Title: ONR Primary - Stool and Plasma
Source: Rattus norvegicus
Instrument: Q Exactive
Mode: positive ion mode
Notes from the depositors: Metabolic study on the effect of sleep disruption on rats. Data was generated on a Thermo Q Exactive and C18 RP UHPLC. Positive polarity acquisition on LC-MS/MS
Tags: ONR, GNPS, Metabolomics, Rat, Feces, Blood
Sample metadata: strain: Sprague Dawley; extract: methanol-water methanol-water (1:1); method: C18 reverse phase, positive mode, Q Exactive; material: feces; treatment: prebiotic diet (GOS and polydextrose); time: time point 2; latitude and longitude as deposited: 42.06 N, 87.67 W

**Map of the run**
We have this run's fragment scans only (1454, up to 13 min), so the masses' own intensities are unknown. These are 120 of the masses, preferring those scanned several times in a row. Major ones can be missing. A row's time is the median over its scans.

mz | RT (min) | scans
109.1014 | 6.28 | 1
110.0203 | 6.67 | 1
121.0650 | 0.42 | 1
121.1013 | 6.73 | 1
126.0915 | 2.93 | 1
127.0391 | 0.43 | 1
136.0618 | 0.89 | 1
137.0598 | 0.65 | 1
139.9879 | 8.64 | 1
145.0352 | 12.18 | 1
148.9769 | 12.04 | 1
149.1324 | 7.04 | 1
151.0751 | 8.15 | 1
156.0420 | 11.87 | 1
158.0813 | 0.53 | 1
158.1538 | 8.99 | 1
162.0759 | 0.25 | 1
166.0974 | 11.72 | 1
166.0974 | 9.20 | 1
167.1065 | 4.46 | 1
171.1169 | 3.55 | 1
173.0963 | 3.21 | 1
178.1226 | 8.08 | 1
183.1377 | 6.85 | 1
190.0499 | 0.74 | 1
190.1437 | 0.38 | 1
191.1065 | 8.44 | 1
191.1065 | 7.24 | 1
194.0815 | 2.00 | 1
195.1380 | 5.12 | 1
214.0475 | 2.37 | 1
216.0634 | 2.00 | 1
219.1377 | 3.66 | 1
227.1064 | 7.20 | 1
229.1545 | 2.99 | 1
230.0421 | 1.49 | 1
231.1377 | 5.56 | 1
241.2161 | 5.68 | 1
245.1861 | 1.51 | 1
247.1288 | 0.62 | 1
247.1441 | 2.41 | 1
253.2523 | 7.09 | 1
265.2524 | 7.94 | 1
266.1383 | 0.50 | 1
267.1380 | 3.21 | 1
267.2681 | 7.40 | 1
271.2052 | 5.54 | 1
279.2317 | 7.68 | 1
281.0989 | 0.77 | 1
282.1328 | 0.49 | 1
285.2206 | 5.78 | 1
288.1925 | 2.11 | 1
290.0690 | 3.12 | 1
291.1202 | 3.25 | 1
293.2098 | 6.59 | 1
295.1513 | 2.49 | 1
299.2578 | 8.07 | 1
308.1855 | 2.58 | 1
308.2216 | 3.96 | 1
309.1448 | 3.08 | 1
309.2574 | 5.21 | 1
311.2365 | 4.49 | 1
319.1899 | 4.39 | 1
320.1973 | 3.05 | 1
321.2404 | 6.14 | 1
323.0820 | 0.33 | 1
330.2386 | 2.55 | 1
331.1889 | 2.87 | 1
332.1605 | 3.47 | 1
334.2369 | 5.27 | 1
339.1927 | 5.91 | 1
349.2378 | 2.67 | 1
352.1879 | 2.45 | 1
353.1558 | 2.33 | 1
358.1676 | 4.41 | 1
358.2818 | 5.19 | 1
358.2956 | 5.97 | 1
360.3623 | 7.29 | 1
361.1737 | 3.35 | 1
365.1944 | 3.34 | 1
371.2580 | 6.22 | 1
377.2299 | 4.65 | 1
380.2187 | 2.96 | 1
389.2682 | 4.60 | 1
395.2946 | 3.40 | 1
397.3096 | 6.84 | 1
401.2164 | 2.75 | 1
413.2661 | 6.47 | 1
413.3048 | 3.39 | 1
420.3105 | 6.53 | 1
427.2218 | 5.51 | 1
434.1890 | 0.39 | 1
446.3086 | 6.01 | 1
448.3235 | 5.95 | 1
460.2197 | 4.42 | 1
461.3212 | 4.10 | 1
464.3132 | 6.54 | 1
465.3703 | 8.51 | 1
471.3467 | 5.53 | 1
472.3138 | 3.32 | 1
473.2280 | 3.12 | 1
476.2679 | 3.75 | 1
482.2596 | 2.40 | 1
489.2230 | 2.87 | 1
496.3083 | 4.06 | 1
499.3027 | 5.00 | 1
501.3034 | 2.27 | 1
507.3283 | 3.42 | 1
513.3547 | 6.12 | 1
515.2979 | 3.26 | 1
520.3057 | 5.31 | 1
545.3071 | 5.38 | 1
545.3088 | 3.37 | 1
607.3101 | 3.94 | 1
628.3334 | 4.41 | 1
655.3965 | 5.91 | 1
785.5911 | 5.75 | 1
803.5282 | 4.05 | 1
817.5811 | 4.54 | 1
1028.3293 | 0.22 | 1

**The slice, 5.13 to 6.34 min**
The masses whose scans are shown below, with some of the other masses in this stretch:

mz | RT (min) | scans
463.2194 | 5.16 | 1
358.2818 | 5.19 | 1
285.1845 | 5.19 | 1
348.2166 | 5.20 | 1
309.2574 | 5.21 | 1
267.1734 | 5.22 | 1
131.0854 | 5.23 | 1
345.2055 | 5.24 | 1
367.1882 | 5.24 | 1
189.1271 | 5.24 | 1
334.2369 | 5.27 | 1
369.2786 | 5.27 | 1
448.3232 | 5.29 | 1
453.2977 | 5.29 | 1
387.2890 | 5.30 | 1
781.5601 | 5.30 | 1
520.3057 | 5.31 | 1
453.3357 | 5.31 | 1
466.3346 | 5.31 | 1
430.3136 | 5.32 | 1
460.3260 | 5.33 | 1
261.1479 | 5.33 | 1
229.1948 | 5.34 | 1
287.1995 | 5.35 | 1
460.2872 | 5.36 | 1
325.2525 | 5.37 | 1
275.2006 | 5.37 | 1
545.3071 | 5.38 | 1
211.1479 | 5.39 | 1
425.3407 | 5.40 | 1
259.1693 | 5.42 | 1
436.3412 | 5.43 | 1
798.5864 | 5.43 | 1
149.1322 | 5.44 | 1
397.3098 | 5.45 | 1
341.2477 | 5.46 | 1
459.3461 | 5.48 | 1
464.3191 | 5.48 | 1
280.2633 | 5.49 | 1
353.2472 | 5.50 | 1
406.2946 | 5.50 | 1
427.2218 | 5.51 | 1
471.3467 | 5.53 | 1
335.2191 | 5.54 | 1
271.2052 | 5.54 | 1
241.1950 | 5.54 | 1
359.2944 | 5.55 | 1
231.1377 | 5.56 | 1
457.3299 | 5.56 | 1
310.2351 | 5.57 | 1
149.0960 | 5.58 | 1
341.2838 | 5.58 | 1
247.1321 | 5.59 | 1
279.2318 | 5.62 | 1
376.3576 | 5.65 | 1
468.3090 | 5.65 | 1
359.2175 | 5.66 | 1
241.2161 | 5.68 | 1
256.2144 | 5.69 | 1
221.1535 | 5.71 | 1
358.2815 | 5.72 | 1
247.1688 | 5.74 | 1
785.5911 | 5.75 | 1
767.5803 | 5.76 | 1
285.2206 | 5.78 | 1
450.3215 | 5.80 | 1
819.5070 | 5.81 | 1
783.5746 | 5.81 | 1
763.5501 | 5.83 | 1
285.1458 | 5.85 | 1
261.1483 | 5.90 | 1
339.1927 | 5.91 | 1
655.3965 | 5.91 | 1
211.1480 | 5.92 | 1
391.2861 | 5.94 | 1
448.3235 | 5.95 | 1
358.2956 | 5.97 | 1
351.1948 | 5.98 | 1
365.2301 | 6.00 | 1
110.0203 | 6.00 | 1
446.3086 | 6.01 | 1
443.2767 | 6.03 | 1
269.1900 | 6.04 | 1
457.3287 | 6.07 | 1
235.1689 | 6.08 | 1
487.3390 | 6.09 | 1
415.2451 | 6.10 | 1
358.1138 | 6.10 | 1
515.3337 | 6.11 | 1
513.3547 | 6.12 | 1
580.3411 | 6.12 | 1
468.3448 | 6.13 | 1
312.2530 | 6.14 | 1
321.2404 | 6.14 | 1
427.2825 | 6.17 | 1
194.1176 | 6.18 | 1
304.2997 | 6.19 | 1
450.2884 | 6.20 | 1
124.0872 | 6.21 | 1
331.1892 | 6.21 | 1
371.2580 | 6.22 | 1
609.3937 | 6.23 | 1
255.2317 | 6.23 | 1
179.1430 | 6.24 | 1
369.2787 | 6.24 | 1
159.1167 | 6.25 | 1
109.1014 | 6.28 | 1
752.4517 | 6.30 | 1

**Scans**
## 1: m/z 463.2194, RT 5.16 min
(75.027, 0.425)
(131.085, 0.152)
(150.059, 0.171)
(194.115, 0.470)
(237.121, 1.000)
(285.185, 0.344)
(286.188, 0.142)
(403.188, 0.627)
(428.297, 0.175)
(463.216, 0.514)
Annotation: By mass alone: 131.085 C10H11+.

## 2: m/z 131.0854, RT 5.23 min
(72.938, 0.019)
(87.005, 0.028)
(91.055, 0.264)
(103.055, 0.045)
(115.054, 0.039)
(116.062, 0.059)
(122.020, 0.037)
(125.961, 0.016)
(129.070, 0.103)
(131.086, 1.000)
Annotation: Ion formula C10H11+; adduct and structure open. Confidence 0.94.
Annotated peaks:
  91.055 = C7H7+ (C3H4 lost)
  103.055 = C8H7+ (C2H4 lost)
  115.054 = C9H7+ (CH4 lost)
  116.062 = C9H8+•
  131.086 = C10H11+ precursor

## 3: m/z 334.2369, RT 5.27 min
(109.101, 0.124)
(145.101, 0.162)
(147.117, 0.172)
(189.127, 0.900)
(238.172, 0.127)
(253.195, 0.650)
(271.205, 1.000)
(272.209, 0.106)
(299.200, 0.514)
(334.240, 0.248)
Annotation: C20H32NO3+; most likely C20H28O3 as [M+NH4]+. No structure assigned. Confidence 0.99.
Ranked candidates for C20H28O3 [M+NH4]+:
  CC(C)(O)c1ccc2c(c1)CCC1C(C)(C(=O)O)CCCC21C 18%
  Majusanic acid E, CC(CO)c1ccc2c(c1)CCC1C(C)(C(=O)O)CCCC21C 6%
  something else 76%
Annotated peaks:
  109.101 = C8H13+
  145.101 = C11H13+
  147.117 = C11H15+
  189.127 = C13H17O+
  238.172 = C18H22+•
  253.195 = C19H25+
  271.205 = C19H27O+ (CH5NO2 lost)
  299.200 = C20H27O2+ (H2O + NH3 lost)
  334.240 = C20H32NO3+ precursor

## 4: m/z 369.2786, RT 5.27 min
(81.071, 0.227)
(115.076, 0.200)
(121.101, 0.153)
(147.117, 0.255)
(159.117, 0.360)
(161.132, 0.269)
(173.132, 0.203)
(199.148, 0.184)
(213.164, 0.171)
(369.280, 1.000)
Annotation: Ion formula C25H37O2+; adduct and structure open. Confidence 1.00. Class: Steroids and steroid derivatives.
Annotated peaks:
  81.071 = C6H9+
  115.076 = C6H11O2+
  147.117 = C11H15+
  159.117 = C12H15+
  161.132 = C12H17+
  173.132 = C13H17+
  199.148 = C15H19+
  213.164 = C16H21+
  369.280 = C25H37O2+ precursor

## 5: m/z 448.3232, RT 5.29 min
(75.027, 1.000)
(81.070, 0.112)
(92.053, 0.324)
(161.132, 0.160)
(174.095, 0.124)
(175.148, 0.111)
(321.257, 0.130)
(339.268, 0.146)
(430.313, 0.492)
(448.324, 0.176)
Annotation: Level 3: related to the [M+H-H2O]+ ion of Met-HDCA, CSCCC(NC(=O)CCC(C)C1CCC2C3CC(O)C4CC(O)CCC4(C)C3CCC12C)C(=O)O, with -C2H2O2 (-58.0055 Da). That gives C27H46NO2S+. The scaffold is a hypothesis.
Annotated peaks:
  75.027 = C3H7S+
  81.070 = C6H9+
  92.053 = C3H10NS+
  161.132 = C12H17+
  174.095 = C8H16NOS+
  175.148 = C13H19+
  339.268 = C24H35O+
  430.313 = C27H44NOS+ (H2O lost)
  448.324 = C27H46NO2S+ precursor

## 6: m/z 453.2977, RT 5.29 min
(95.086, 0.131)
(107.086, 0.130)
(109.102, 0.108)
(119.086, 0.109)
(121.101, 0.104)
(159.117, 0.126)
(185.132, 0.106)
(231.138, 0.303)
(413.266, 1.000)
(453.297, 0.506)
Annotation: Ion formula C27H42NaO4+; adduct and structure open. Another ion of the same compound would help confirm this. Confidence 0.91.
Annotated peaks:
  95.086 = C7H11+
  107.086 = C8H11+
  109.102 = C8H13+
  119.086 = C9H11+
  159.117 = C12H15+
  185.132 = C14H17+
  231.138 = C15H19O2+
  413.266 = C24H38NaO4+ (C3H4 lost)
  453.297 = C27H42NaO4+ precursor

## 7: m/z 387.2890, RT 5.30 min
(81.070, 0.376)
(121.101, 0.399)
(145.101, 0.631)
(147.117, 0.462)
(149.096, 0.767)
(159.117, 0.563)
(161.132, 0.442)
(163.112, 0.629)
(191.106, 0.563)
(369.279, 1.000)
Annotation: Ion formula C25H39O3+; adduct and structure open. Confidence 1.00. Class: Steroids and steroid derivatives.
Annotated peaks:
  81.070 = C6H9+
  145.101 = C11H13+
  147.117 = C11H15+
  149.096 = C10H13O+
  159.117 = C12H15+
  161.132 = C12H17+
  163.112 = C11H15O+
  191.106 = C12H15O2+
  369.279 = C25H37O2+ (H2O lost)

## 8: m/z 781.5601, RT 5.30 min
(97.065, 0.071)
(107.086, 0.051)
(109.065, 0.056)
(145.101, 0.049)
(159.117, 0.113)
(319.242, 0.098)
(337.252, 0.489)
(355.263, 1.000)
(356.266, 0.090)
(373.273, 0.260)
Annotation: Ion formula C48H77O8+; adduct and structure open. Confidence 1.00. Class: Steroids and steroid derivatives.
Annotated peaks:
  97.065 = C6H9O+
  107.086 = C8H11+
  109.065 = C7H9O+
  145.101 = C11H13+
  159.117 = C12H15+
  319.242 = C24H31+
  337.252 = C24H33O+
  355.263 = C24H35O2+
  373.273 = C24H37O3+

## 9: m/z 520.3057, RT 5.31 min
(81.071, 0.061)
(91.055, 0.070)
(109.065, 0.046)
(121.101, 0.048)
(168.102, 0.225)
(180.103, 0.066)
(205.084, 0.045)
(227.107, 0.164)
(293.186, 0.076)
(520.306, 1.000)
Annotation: By mass alone: 109.065 C7H9O+, 91.055 C7H7+. Often a marker: 91.055 (benzyl or tropylium); isomers are possible.

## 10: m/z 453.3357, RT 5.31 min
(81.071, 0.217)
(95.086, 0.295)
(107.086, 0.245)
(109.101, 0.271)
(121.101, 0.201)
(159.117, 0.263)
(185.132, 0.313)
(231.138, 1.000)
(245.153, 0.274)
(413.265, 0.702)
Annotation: C30H45O3+; most likely C30H44O3 as [M+H]+. No structure assigned. Confidence 0.77. Class: Prenol lipids.
Annotated peaks:
  81.071 = C6H9+
  95.086 = C7H11+
  107.086 = C8H11+
  109.101 = C8H13+
  159.117 = C12H15+
  185.132 = C14H17+
  231.138 = C15H19O2+
  245.153 = C16H21O2+

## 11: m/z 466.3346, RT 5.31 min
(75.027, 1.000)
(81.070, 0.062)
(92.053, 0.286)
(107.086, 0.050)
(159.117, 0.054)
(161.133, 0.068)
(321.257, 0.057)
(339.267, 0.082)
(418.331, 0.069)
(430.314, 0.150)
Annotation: [M+H]+ of C27H47NO3S; a weak lead is CSCCNC(=O)CCC(C)C1CCC2C3CCC4CC(O)CCC4(C)C3CC(O)C12C or something close to it. Confidence 0.52. Class: Steroids and steroid derivatives.
Ranked candidates for C27H47NO3S [M+H]+:
  CSCCNC(=O)CCC(C)C1CCC2C3CCC4CC(O)CCC4(C)C3CC(O)C12C 31%
  CSCCNC(=O)CCC(C)C1CCC2C3C(O)CC4CC(O)CCC4(C)C3CCC12C 19%
  something else 50%
Annotated peaks:
  75.027 = C3H7S+
  81.070 = C6H9+
  92.053 = C3H10NS+
  107.086 = C8H11+
  159.117 = C12H15+
  161.133 = C12H17+
  321.257 = C24H33+
  430.314 = C27H44NOS+ (2 H2O lost)

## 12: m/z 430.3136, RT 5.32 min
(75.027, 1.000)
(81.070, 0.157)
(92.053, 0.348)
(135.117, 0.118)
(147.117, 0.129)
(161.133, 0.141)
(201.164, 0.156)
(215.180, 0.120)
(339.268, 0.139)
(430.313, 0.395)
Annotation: Elutes with scan 11, and together they fit one molecule, C27H47NO3S, as [M+H]+ there and [M+H-2H2O]+ here. So this ion is probably C27H44NOS+.
Annotated peaks:
  75.027 = C3H7S+
  81.070 = C6H9+
  92.053 = C3H10NS+
  135.117 = C10H15+
  147.117 = C11H15+
  161.133 = C12H17+
  201.164 = C15H21+
  215.180 = C16H23+
  339.268 = C24H35O+ (C3H9NS lost)
  430.313 = C27H44NOS+ precursor

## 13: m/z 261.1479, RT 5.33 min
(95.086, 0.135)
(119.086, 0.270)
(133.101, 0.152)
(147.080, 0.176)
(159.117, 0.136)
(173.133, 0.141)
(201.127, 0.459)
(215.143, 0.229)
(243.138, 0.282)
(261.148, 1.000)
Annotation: Ion formula C16H21O3+; adduct and structure open. Confidence 1.00.
Annotated peaks:
  95.086 = C7H11+
  119.086 = C9H11+
  133.101 = C10H13+
  147.080 = C10H11O+
  159.117 = C12H15+
  173.133 = C13H17+ (C3H4O3 lost)
  201.127 = C14H17O+ (C2H4O2 lost)
  215.143 = C15H19O+ (CH2O2 lost)
  243.138 = C16H19O2+ (H2O lost)
  261.148 = C16H21O3+ precursor

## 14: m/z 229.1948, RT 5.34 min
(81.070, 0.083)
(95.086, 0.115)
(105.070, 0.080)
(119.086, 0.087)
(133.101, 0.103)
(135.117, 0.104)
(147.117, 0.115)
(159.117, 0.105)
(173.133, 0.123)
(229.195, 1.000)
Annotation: Ion formula C17H25+; adduct and structure open. Confidence 0.99.
Annotated peaks:
  81.070 = C6H9+
  95.086 = C7H11+
  105.070 = C8H9+
  119.086 = C9H11+
  133.101 = C10H13+ (C7H12 lost)
  135.117 = C10H15+ (C7H10 lost)
  147.117 = C11H15+ (C6H10 lost)
  159.117 = C12H15+ (C5H10 lost)
  173.133 = C13H17+ (C4H8 lost)
  229.195 = C17H25+ precursor

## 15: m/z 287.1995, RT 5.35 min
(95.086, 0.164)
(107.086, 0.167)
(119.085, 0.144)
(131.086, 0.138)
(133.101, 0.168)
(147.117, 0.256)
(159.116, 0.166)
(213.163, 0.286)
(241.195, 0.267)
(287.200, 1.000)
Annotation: Ion formula C19H27O2+; adduct and structure open. Confidence 1.00.
Annotated peaks:
  95.086 = C7H11+
  107.086 = C8H11+
  119.085 = C9H11+
  131.086 = C10H11+
  133.101 = C10H13+
  147.117 = C11H15+
  159.116 = C12H15+
  213.163 = C16H21+ (C3H6O2 lost)
  241.195 = C18H25+ (CH2O2 lost)
  287.200 = C19H27O2+ precursor

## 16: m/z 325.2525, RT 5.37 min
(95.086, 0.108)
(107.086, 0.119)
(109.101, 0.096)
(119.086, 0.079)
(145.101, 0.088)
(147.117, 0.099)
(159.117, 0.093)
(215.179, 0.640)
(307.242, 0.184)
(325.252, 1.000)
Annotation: Ion formula C23H33O+; adduct and structure open. Confidence 0.99.
Annotated peaks:
  95.086 = C7H11+
  107.086 = C8H11+
  109.101 = C8H13+
  119.086 = C9H11+
  145.101 = C11H13+
  147.117 = C11H15+
  159.117 = C12H15+
  215.179 = C16H23+
  307.242 = C23H31+ (H2O lost)
  325.252 = C23H33O+ precursor

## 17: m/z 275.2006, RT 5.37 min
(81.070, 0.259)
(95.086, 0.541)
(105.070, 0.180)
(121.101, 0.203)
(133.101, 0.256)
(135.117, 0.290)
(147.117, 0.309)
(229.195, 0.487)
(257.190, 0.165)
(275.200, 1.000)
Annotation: Precursor ion composition C18H27O2+; no structure assigned.
Annotated peaks:
  81.070 = C6H9+
  95.086 = C7H11+
  105.070 = C8H9+
  133.101 = C10H13+
  135.117 = C10H15+
  147.117 = C11H15+
  229.195 = C17H25+ (CH2O2 lost)
  257.190 = C18H25O+ (H2O lost)
  275.200 = C18H27O2+ precursor

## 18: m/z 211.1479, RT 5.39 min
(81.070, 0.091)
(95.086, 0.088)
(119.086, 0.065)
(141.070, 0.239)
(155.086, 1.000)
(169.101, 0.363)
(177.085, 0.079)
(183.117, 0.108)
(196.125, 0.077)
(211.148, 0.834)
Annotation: Ion formula C16H19+; adduct and structure open. Confidence 0.99.
Annotated peaks:
  81.070 = C6H9+
  95.086 = C7H11+
  119.086 = C9H11+ (C7H8 lost)
  141.070 = C11H9+ (C5H10 lost)
  155.086 = C12H11+ (C4H8 lost)
  169.101 = C13H13+ (C3H6 lost)
  183.117 = C14H15+ (C2H4 lost)
  211.148 = C16H19+ precursor

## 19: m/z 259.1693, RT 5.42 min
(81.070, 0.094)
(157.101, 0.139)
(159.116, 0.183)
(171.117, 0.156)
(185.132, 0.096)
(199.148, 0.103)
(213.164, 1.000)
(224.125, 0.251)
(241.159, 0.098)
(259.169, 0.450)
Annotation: Ion formula C17H23O2+; adduct and structure open. Confidence 1.00.
Ranked candidates for C17H22O2 [M+H]+:
  C=C1CCC2C(OC(=O)C23CC3C)C2C(=C)CCC12 10%
  something else 90%
Annotated peaks:
  81.070 = C6H9+
  157.101 = C12H13+
  159.116 = C12H15+
  171.117 = C13H15+ (C4H8O2 lost)
  185.132 = C14H17+ (C3H6O2 lost)
  199.148 = C15H19+ (C2H4O2 lost)
  213.164 = C16H21+ (CH2O2 lost)
  241.159 = C17H21O+ (H2O lost)
  259.169 = C17H23O2+ precursor

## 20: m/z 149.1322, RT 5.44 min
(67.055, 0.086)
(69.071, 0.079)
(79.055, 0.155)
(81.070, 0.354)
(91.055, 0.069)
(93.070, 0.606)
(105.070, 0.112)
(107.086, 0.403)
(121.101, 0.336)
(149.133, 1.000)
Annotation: Ion formula C11H17+; adduct and structure open. Possibly formed in the source. Confidence 1.00.
Annotated peaks:
  67.055 = C5H7+ (C6H10 lost)
  69.071 = C5H9+ (C6H8 lost)
  79.055 = C6H7+ (C5H10 lost)
  81.070 = C6H9+ (C5H8 lost)
  91.055 = C7H7+ (C4H10 lost)
  93.070 = C7H9+ (C4H8 lost)
  105.070 = C8H9+ (C3H8 lost)
  107.086 = C8H11+ (C3H6 lost)
  149.133 = C11H17+ precursor

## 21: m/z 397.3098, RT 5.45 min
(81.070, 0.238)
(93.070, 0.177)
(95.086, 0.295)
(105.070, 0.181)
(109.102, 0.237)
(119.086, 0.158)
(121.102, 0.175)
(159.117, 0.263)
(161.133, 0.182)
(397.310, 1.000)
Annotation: Ion formula C27H41O2+; adduct and structure open. Confidence 1.00. Class: Steroids and steroid derivatives.
Annotated peaks:
  81.070 = C6H9+
  93.070 = C7H9+
  95.086 = C7H11+
  105.070 = C8H9+
  109.102 = C8H13+
  119.086 = C9H11+
  159.117 = C12H15+
  161.133 = C12H17+
  397.310 = C27H41O2+ precursor

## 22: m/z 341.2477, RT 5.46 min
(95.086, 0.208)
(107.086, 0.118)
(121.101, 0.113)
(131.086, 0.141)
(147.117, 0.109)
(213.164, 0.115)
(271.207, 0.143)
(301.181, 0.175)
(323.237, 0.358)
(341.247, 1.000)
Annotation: Ion formula C23H33O2+; adduct and structure open. Confidence 0.97.
Annotated peaks:
  95.086 = C7H11+
  107.086 = C8H11+
  131.086 = C10H11+
  147.117 = C11H15+
  213.164 = C16H21+
  323.237 = C23H31O+ (H2O lost)
  341.247 = C23H33O2+ precursor

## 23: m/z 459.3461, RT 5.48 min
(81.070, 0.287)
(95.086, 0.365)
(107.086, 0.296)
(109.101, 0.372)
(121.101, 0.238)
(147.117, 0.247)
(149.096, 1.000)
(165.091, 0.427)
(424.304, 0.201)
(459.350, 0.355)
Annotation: Ion formula C29H47O4+; adduct and structure open. Confidence 0.99. Class: Prenol lipids.
Annotated peaks:
  81.070 = C6H9+
  95.086 = C7H11+
  107.086 = C8H11+
  109.101 = C8H13+
  147.117 = C11H15+
  149.096 = C10H13O+
  165.091 = C10H13O2+
  459.350 = C29H47O4+ precursor

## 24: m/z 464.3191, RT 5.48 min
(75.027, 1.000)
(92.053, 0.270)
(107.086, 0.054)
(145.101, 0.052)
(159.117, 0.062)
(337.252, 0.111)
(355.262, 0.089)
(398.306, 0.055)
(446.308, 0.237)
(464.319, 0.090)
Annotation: Level 3: related to the [M+H]+ ion of a known compound, CSCCNC1CCC2(C)C(C1)CC(O)C1C2CC(O)C2(C)C(C(C)CCC(=O)O)CCC12, with -H2O (-18.0106 Da). Ion formula C27H46NO3S+. Probably water lost: an anhydro form, or an in-source dehydration ion of the same compound; the site is not known. The link is tentative.
Annotated peaks:
  75.027 = C3H7S+
  92.053 = C3H10NS+
  107.086 = C8H11+
  145.101 = C11H13+
  159.117 = C12H15+
  337.252 = C24H33O+
  446.308 = C27H44NO2S+ (H2O lost)
  464.319 = C27H46NO3S+ precursor

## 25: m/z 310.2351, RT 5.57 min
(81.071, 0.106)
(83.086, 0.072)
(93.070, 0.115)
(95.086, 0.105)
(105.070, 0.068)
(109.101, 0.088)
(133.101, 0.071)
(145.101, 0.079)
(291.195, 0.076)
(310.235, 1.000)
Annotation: [M+Na]+ of C16H33NO3; a weak lead is Lauryl diethanolamide, CCCCCCCCCCCC(=O)N(CCO)CCO or something close to it. Another ion of the same compound would help confirm this. Confidence 0.61.
Annotated peaks:
  81.071 = C6H9+
  83.086 = C6H11+
  93.070 = C7H9+
  95.086 = C7H11+
  105.070 = C8H9+
  109.101 = C8H13+
  133.101 = C10H13+
  145.101 = C11H13+
  310.235 = C16H33NNaO3+ precursor

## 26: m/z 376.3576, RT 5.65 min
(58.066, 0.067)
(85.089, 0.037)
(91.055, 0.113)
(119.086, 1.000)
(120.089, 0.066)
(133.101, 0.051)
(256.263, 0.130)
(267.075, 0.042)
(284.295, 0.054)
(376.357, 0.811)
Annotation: C25H46NO+; most likely C25H46NO as [M]+. No structure assigned. Confidence 0.75. Class: Benzene and substituted derivatives.
Ranked candidates for C25H46NO [M]+:
  CCc1ccc(C[N+](C)(C)CCCCCCCCCCCCCCO)cc1 (in silico) 15%
  something else 85%
Annotated peaks:
  58.066 = C3H8N+
  91.055 = C7H7+
  119.086 = C9H11+
  133.101 = C10H13+
  256.263 = C16H34NO+
  284.295 = C18H38NO+ (C7H8 lost)
  376.357 = C25H46NO+ precursor

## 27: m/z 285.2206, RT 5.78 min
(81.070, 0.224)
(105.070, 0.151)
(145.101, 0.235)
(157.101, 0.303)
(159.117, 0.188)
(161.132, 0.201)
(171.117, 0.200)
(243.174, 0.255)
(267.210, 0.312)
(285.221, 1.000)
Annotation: Ion formula C20H29O+; adduct and structure open. Confidence 1.00.
Annotated peaks:
  81.070 = C6H9+
  105.070 = C8H9+
  145.101 = C11H13+
  157.101 = C12H13+
  159.117 = C12H15+
  161.132 = C12H17+
  171.117 = C13H15+
  243.174 = C17H23O+ (C3H6 lost)
  285.221 = C20H29O+ precursor

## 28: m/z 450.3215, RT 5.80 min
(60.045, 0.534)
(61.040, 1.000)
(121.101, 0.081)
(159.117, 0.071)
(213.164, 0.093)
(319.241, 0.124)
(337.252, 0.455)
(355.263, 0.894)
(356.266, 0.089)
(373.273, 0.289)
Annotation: Best ion formula, uncertain: C26H44NO5+. Confidence 0.78. Class: Steroids and steroid derivatives.
Annotated peaks:
  159.117 = C12H15+
  213.164 = C16H21+
  319.241 = C24H31+
  337.252 = C24H33O+
  355.263 = C24H35O2+
  373.273 = C24H37O3+ (C2H7NO2 lost)

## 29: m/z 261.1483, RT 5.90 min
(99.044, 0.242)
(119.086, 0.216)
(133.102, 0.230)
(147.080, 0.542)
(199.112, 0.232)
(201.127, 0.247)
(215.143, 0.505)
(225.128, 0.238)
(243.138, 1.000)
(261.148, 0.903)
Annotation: C16H21O3+; most likely C16H20O3 as [M+H]+. No structure assigned. Confidence 0.79.
Ranked candidates:
  CC(O)C=CC1C=CC(=O)C1=CCCCCCC(=O)O as [M+H-H2O]+ 6%
  CC=CCC1C=CC(=O)C1=CCC1CCCC(=O)O1 as [M+H]+ 5%
  something else 89%
Annotated peaks:
  99.044 = C5H7O2+
  119.086 = C9H11+
  133.102 = C10H13+
  147.080 = C10H11O+
  199.112 = C14H15O+ (C2H6O2 lost)
  201.127 = C14H17O+ (C2H4O2 lost)
  215.143 = C15H19O+ (CH2O2 lost)
  225.128 = C16H17O+ (2 H2O lost)
  243.138 = C16H19O2+ (H2O lost)
  261.148 = C16H21O3+ precursor

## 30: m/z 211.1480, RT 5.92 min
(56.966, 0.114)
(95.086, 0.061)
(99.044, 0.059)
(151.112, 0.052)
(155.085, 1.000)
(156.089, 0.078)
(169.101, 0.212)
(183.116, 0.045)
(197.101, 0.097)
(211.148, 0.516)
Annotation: Ion formula C16H19+; adduct and structure open. Confidence 0.99.
Annotated peaks:
  95.086 = C7H11+
  155.085 = C12H11+ (C4H8 lost)
  169.101 = C13H13+ (C3H6 lost)
  183.116 = C14H15+ (C2H4 lost)
  211.148 = C16H19+ precursor

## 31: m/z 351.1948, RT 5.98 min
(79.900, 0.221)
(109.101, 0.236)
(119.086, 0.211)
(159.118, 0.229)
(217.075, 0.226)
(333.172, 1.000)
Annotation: By mass alone: 119.086 C9H11+, 109.101 C8H13+.

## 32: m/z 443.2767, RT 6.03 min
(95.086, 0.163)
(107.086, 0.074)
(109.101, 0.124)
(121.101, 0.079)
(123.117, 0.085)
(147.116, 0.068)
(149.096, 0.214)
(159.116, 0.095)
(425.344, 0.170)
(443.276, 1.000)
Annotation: By mass alone: 149.096 C10H13O+, 123.117 C9H15+, 109.101 C8H13+, 107.086 C8H11+, 95.086 C7H11+.

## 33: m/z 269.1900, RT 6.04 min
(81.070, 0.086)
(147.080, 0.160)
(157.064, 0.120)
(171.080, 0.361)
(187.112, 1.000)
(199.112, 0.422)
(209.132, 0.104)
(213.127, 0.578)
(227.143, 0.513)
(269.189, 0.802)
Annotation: Ion formula C19H25O+; adduct and structure open. Confidence 1.00. Class: Prenol lipids.
Annotated peaks:
  81.070 = C6H9+
  147.080 = C10H11O+
  157.064 = C11H9O+
  171.080 = C12H11O+ (C7H14 lost)
  187.112 = C13H15O+ (C6H10 lost)
  199.112 = C14H15O+ (C5H10 lost)
  209.132 = C16H17+ (C3H8O lost)
  213.127 = C15H17O+ (C4H8 lost)
  227.143 = C16H19O+ (C3H6 lost)
  269.189 = C19H25O+ precursor

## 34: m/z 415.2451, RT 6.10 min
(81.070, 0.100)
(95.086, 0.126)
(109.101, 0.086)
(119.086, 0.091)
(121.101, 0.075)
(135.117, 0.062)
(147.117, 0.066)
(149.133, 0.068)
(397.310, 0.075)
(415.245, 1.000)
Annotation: Best ion formula, uncertain: C23H36NaO5+. Confidence 0.53.
Annotated peaks:
  81.070 = C6H9+
  95.086 = C7H11+
  109.101 = C8H13+
  119.086 = C9H11+
  135.117 = C10H15+
  147.117 = C11H15+
  149.133 = C11H17+
  415.245 = C23H36NaO5+ precursor

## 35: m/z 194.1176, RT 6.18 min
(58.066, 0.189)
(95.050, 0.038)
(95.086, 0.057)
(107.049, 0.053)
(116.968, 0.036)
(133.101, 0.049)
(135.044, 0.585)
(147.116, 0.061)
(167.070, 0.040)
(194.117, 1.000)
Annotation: Ion formula C11H16NO2+; adduct and structure open. Confidence 1.00.
Annotated peaks:
  58.066 = C3H8N+
  95.050 = C6H7O+ (C5H9NO lost)
  95.086 = C7H11+ (C4H5NO2 lost)
  107.049 = C7H7O+ (C4H9NO lost)
  133.101 = C10H13+ (CH3NO2 lost)
  135.044 = C8H7O2+ (C3H9N lost)
  194.117 = C11H16NO2+ precursor

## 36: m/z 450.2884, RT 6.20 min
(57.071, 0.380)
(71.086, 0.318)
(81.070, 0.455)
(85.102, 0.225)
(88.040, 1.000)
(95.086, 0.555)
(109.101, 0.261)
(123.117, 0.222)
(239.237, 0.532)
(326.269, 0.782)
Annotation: C22H44NO6S+; most likely C22H43NO6S as [M+H]+. No structure assigned. Confidence 0.70.
Annotated peaks:
  57.071 = C4H9+
  71.086 = C5H11+
  81.070 = C6H9+
  85.102 = C6H13+
  88.040 = C3H6NO2+
  95.086 = C7H11+
  109.101 = C8H13+
  123.117 = C9H15+
  239.237 = C16H31O+
  326.269 = C19H36NO3+

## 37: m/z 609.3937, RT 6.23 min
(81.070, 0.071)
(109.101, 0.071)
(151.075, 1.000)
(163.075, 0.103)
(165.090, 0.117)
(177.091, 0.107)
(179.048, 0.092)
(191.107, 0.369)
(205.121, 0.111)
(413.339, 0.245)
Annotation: By mass alone: 109.101 C8H13+, 81.070 C6H9+.

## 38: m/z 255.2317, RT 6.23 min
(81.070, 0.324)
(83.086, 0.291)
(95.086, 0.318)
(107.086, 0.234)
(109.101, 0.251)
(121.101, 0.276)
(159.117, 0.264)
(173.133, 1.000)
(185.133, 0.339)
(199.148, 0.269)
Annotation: Ion formula C16H31O2+; adduct and structure open.

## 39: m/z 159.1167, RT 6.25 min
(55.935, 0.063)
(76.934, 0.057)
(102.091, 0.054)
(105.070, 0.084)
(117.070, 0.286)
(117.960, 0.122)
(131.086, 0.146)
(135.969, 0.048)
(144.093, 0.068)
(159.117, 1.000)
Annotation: Ion formula C12H15+; adduct and structure open. Possibly formed in the source. Confidence 1.00.
Annotated peaks:
  105.070 = C8H9+ (C4H6 lost)
  117.070 = C9H9+ (C3H6 lost)
  131.086 = C10H11+ (C2H4 lost)
  144.093 = C11H12+•
  159.117 = C12H15+ precursor

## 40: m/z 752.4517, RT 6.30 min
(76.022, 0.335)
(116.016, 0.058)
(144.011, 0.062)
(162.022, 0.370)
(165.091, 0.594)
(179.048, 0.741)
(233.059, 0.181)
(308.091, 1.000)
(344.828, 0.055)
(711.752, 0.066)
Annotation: C39H66N3O9S+; most likely C39H65N3O9S as [M+H]+. No structure assigned. Confidence 0.84.
Annotated peaks:
  76.022 = C2H6NS+
  116.016 = C4H6NOS+
  144.011 = C5H6NO2S+
  165.091 = C10H13O2+
  179.048 = C5H11N2O3S+
  233.059 = C8H13N2O4S+
  308.091 = C10H18N3O6S+

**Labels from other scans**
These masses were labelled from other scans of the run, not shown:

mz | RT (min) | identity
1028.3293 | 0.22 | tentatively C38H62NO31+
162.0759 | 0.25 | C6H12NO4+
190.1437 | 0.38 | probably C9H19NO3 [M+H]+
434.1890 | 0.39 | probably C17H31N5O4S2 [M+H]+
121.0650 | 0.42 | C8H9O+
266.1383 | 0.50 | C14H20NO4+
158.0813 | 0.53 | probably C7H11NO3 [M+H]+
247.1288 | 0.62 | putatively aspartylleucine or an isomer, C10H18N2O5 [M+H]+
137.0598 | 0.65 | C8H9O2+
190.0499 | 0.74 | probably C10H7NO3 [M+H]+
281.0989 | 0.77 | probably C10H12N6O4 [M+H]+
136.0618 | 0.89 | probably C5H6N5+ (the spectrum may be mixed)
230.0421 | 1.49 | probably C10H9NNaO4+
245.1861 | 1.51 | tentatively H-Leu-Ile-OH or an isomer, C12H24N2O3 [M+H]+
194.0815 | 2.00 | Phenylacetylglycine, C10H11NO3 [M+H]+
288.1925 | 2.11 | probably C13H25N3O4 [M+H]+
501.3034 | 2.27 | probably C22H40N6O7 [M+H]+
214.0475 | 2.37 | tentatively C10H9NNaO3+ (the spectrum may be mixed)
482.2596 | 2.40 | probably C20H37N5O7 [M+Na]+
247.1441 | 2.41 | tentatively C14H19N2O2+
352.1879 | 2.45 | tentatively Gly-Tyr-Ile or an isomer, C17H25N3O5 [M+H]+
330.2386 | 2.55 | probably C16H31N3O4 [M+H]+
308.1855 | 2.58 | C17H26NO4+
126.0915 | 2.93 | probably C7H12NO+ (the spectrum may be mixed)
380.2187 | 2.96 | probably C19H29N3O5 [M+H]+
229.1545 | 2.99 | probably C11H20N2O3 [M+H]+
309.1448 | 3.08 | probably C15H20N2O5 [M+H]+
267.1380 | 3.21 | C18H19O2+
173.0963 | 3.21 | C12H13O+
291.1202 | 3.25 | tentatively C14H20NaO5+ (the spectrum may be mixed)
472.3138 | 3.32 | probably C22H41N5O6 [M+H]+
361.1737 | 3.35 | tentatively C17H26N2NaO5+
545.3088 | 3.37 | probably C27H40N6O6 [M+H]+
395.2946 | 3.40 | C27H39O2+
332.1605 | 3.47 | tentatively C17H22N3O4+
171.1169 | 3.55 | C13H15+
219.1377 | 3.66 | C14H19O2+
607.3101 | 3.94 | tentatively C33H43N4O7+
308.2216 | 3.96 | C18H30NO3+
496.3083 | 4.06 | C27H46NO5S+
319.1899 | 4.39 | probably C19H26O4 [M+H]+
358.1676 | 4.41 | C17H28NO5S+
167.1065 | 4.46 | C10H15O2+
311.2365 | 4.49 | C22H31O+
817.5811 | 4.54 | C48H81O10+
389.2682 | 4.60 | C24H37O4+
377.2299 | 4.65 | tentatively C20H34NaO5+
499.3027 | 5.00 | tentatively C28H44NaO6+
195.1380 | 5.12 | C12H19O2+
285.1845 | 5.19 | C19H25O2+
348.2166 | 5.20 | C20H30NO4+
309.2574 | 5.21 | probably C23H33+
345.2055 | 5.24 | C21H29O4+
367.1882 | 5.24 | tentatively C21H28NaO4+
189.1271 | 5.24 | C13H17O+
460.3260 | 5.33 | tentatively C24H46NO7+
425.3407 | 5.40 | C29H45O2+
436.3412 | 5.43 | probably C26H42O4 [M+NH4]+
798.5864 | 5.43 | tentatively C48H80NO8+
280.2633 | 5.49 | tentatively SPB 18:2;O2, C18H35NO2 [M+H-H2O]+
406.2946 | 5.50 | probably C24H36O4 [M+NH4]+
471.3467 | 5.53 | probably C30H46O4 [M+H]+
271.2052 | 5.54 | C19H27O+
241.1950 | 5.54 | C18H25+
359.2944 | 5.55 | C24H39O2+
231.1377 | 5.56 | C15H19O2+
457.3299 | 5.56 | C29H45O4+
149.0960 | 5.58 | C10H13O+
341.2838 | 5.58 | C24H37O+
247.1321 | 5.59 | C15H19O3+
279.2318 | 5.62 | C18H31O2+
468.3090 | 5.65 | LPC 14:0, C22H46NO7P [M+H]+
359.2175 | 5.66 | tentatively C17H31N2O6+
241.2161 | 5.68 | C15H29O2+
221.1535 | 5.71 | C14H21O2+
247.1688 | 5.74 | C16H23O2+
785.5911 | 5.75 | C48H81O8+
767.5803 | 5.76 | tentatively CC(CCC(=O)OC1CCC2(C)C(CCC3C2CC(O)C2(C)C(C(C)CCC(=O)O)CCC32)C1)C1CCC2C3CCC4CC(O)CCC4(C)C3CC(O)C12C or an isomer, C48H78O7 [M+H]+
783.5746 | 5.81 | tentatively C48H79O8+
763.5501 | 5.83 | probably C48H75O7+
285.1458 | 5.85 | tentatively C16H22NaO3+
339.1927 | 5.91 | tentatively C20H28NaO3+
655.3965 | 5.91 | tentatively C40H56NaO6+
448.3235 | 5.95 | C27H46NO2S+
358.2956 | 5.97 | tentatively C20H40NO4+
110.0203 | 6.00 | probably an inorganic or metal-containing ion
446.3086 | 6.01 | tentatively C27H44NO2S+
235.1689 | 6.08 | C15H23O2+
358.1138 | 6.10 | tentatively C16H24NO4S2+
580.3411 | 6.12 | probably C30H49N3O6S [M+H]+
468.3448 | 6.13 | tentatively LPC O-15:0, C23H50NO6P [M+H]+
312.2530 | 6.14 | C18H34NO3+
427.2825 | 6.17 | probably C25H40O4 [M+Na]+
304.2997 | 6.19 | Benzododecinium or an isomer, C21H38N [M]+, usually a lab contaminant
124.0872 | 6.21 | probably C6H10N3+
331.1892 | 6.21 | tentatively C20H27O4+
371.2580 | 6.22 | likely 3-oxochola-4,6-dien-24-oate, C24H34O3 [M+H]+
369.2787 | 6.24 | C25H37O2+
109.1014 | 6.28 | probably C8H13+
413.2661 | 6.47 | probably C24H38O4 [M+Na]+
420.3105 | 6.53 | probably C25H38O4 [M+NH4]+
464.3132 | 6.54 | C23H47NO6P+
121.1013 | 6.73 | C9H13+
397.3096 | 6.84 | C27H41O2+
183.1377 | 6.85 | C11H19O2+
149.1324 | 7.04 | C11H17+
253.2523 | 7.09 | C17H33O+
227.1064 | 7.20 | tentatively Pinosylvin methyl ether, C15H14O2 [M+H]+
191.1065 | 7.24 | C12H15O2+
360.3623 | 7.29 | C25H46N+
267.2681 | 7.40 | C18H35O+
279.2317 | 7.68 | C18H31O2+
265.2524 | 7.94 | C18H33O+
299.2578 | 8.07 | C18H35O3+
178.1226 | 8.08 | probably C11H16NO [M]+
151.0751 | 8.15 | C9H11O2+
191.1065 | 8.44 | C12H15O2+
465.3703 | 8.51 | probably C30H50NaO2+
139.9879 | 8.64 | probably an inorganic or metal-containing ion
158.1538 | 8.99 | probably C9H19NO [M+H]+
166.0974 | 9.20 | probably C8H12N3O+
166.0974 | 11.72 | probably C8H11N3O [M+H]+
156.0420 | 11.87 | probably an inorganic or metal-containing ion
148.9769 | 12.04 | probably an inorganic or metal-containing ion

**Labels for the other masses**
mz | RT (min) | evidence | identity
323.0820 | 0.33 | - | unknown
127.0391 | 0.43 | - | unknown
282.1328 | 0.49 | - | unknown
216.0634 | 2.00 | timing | probably [M+Na]+ of the molecule that gives 194.0815 (Phenylacetylglycine)
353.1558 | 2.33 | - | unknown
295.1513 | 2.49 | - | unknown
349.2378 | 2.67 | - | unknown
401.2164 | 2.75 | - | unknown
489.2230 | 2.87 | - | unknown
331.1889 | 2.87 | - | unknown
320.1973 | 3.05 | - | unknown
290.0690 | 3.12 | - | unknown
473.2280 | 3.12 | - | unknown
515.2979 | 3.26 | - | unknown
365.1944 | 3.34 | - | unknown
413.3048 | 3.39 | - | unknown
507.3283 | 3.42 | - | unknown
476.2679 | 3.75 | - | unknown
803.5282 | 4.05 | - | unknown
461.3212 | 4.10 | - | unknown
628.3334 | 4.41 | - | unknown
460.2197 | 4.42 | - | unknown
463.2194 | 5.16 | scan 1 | unknown
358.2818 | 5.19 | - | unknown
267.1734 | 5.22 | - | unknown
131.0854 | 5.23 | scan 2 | C10H11+
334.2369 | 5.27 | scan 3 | probably C20H28O3 [M+NH4]+
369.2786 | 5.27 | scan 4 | C25H37O2+
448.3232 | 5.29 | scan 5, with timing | probably [M+H-H2O]+ of the molecule that gives 466.3346 (C27H47NO3S)
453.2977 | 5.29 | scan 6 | probably C27H42NaO4+
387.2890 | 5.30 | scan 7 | C25H39O3+
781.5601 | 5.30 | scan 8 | C48H77O8+
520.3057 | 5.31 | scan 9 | unknown
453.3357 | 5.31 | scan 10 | probably C30H44O3 [M+H]+
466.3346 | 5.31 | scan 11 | tentatively CSCCNC(=O)CCC(C)C1CCC2C3CCC4CC(O)CCC4(C)C3CC(O)C12C or an isomer, C27H47NO3S [M+H]+
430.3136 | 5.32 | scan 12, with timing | probably [M+H-2H2O]+ of the molecule that gives 466.3346 (C27H47NO3S)
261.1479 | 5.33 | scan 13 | C16H21O3+
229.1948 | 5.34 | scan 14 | C17H25+
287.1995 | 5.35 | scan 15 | C19H27O2+
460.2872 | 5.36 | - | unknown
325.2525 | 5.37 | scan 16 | C23H33O+
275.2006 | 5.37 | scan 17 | C18H27O2+
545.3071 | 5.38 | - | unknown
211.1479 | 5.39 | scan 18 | C16H19+
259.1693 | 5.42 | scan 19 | C17H23O2+
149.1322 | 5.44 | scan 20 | C11H17+
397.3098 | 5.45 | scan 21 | C27H41O2+
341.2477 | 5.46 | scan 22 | C23H33O2+
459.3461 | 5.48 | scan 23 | C29H47O4+
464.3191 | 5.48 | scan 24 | C27H46NO3S+
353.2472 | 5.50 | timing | probably [M+H-2H2O]+ of the molecule that gives 406.2946 (C24H36O4)
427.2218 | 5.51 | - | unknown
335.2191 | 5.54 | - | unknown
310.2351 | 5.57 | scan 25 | tentatively Lauryl diethanolamide or an isomer, C16H33NO3 [M+Na]+, usually a lab contaminant
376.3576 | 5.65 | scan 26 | probably C25H46NO [M]+
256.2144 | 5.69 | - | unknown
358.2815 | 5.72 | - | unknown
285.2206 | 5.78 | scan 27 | C20H29O+
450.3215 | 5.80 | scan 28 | tentatively C26H44NO5+
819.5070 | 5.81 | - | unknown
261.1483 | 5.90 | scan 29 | probably C16H20O3 [M+H]+
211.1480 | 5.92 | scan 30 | C16H19+
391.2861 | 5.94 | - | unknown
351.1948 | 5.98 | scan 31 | unknown
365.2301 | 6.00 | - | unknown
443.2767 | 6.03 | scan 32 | unknown
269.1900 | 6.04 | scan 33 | C19H25O+
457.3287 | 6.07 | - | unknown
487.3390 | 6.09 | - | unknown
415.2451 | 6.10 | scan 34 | tentatively C23H36NaO5+
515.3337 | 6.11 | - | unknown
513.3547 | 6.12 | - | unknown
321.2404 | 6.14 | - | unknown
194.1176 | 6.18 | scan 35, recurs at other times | C11H16NO2+ (perhaps background, or a peak's tail)
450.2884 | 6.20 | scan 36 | probably C22H43NO6S [M+H]+
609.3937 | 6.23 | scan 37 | unknown
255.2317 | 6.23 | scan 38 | probably C16H31O2+
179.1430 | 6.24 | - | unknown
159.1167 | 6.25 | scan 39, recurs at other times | C12H15+ (perhaps background, or a peak's tail)
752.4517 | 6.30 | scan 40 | probably C39H65N3O9S [M+H]+
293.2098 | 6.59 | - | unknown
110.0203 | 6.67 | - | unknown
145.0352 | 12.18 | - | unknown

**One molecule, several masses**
- At 2.00 min, 2 masses probably come from one molecule, Phenylacetylglycine (C10H11NO3): 194.0815 [M+H]+ and 216.0634 [M+Na]+.
- At 5.31 min, 3 masses probably come from one molecule, tentatively CSCCNC(=O)CCC(C)C1CCC2C3CCC4CC(O)CCC4(C)C3CC(O)C12C or an isomer (C27H47NO3S): 466.3346 [M+H]+, 448.3232 [M+H-H2O]+ and 430.3136 [M+H-2H2O]+.
- At 5.50 min, 2 masses probably come from one molecule, C24H36O4: 406.2946 [M+NH4]+ and 353.2472 [M+H-2H2O]+.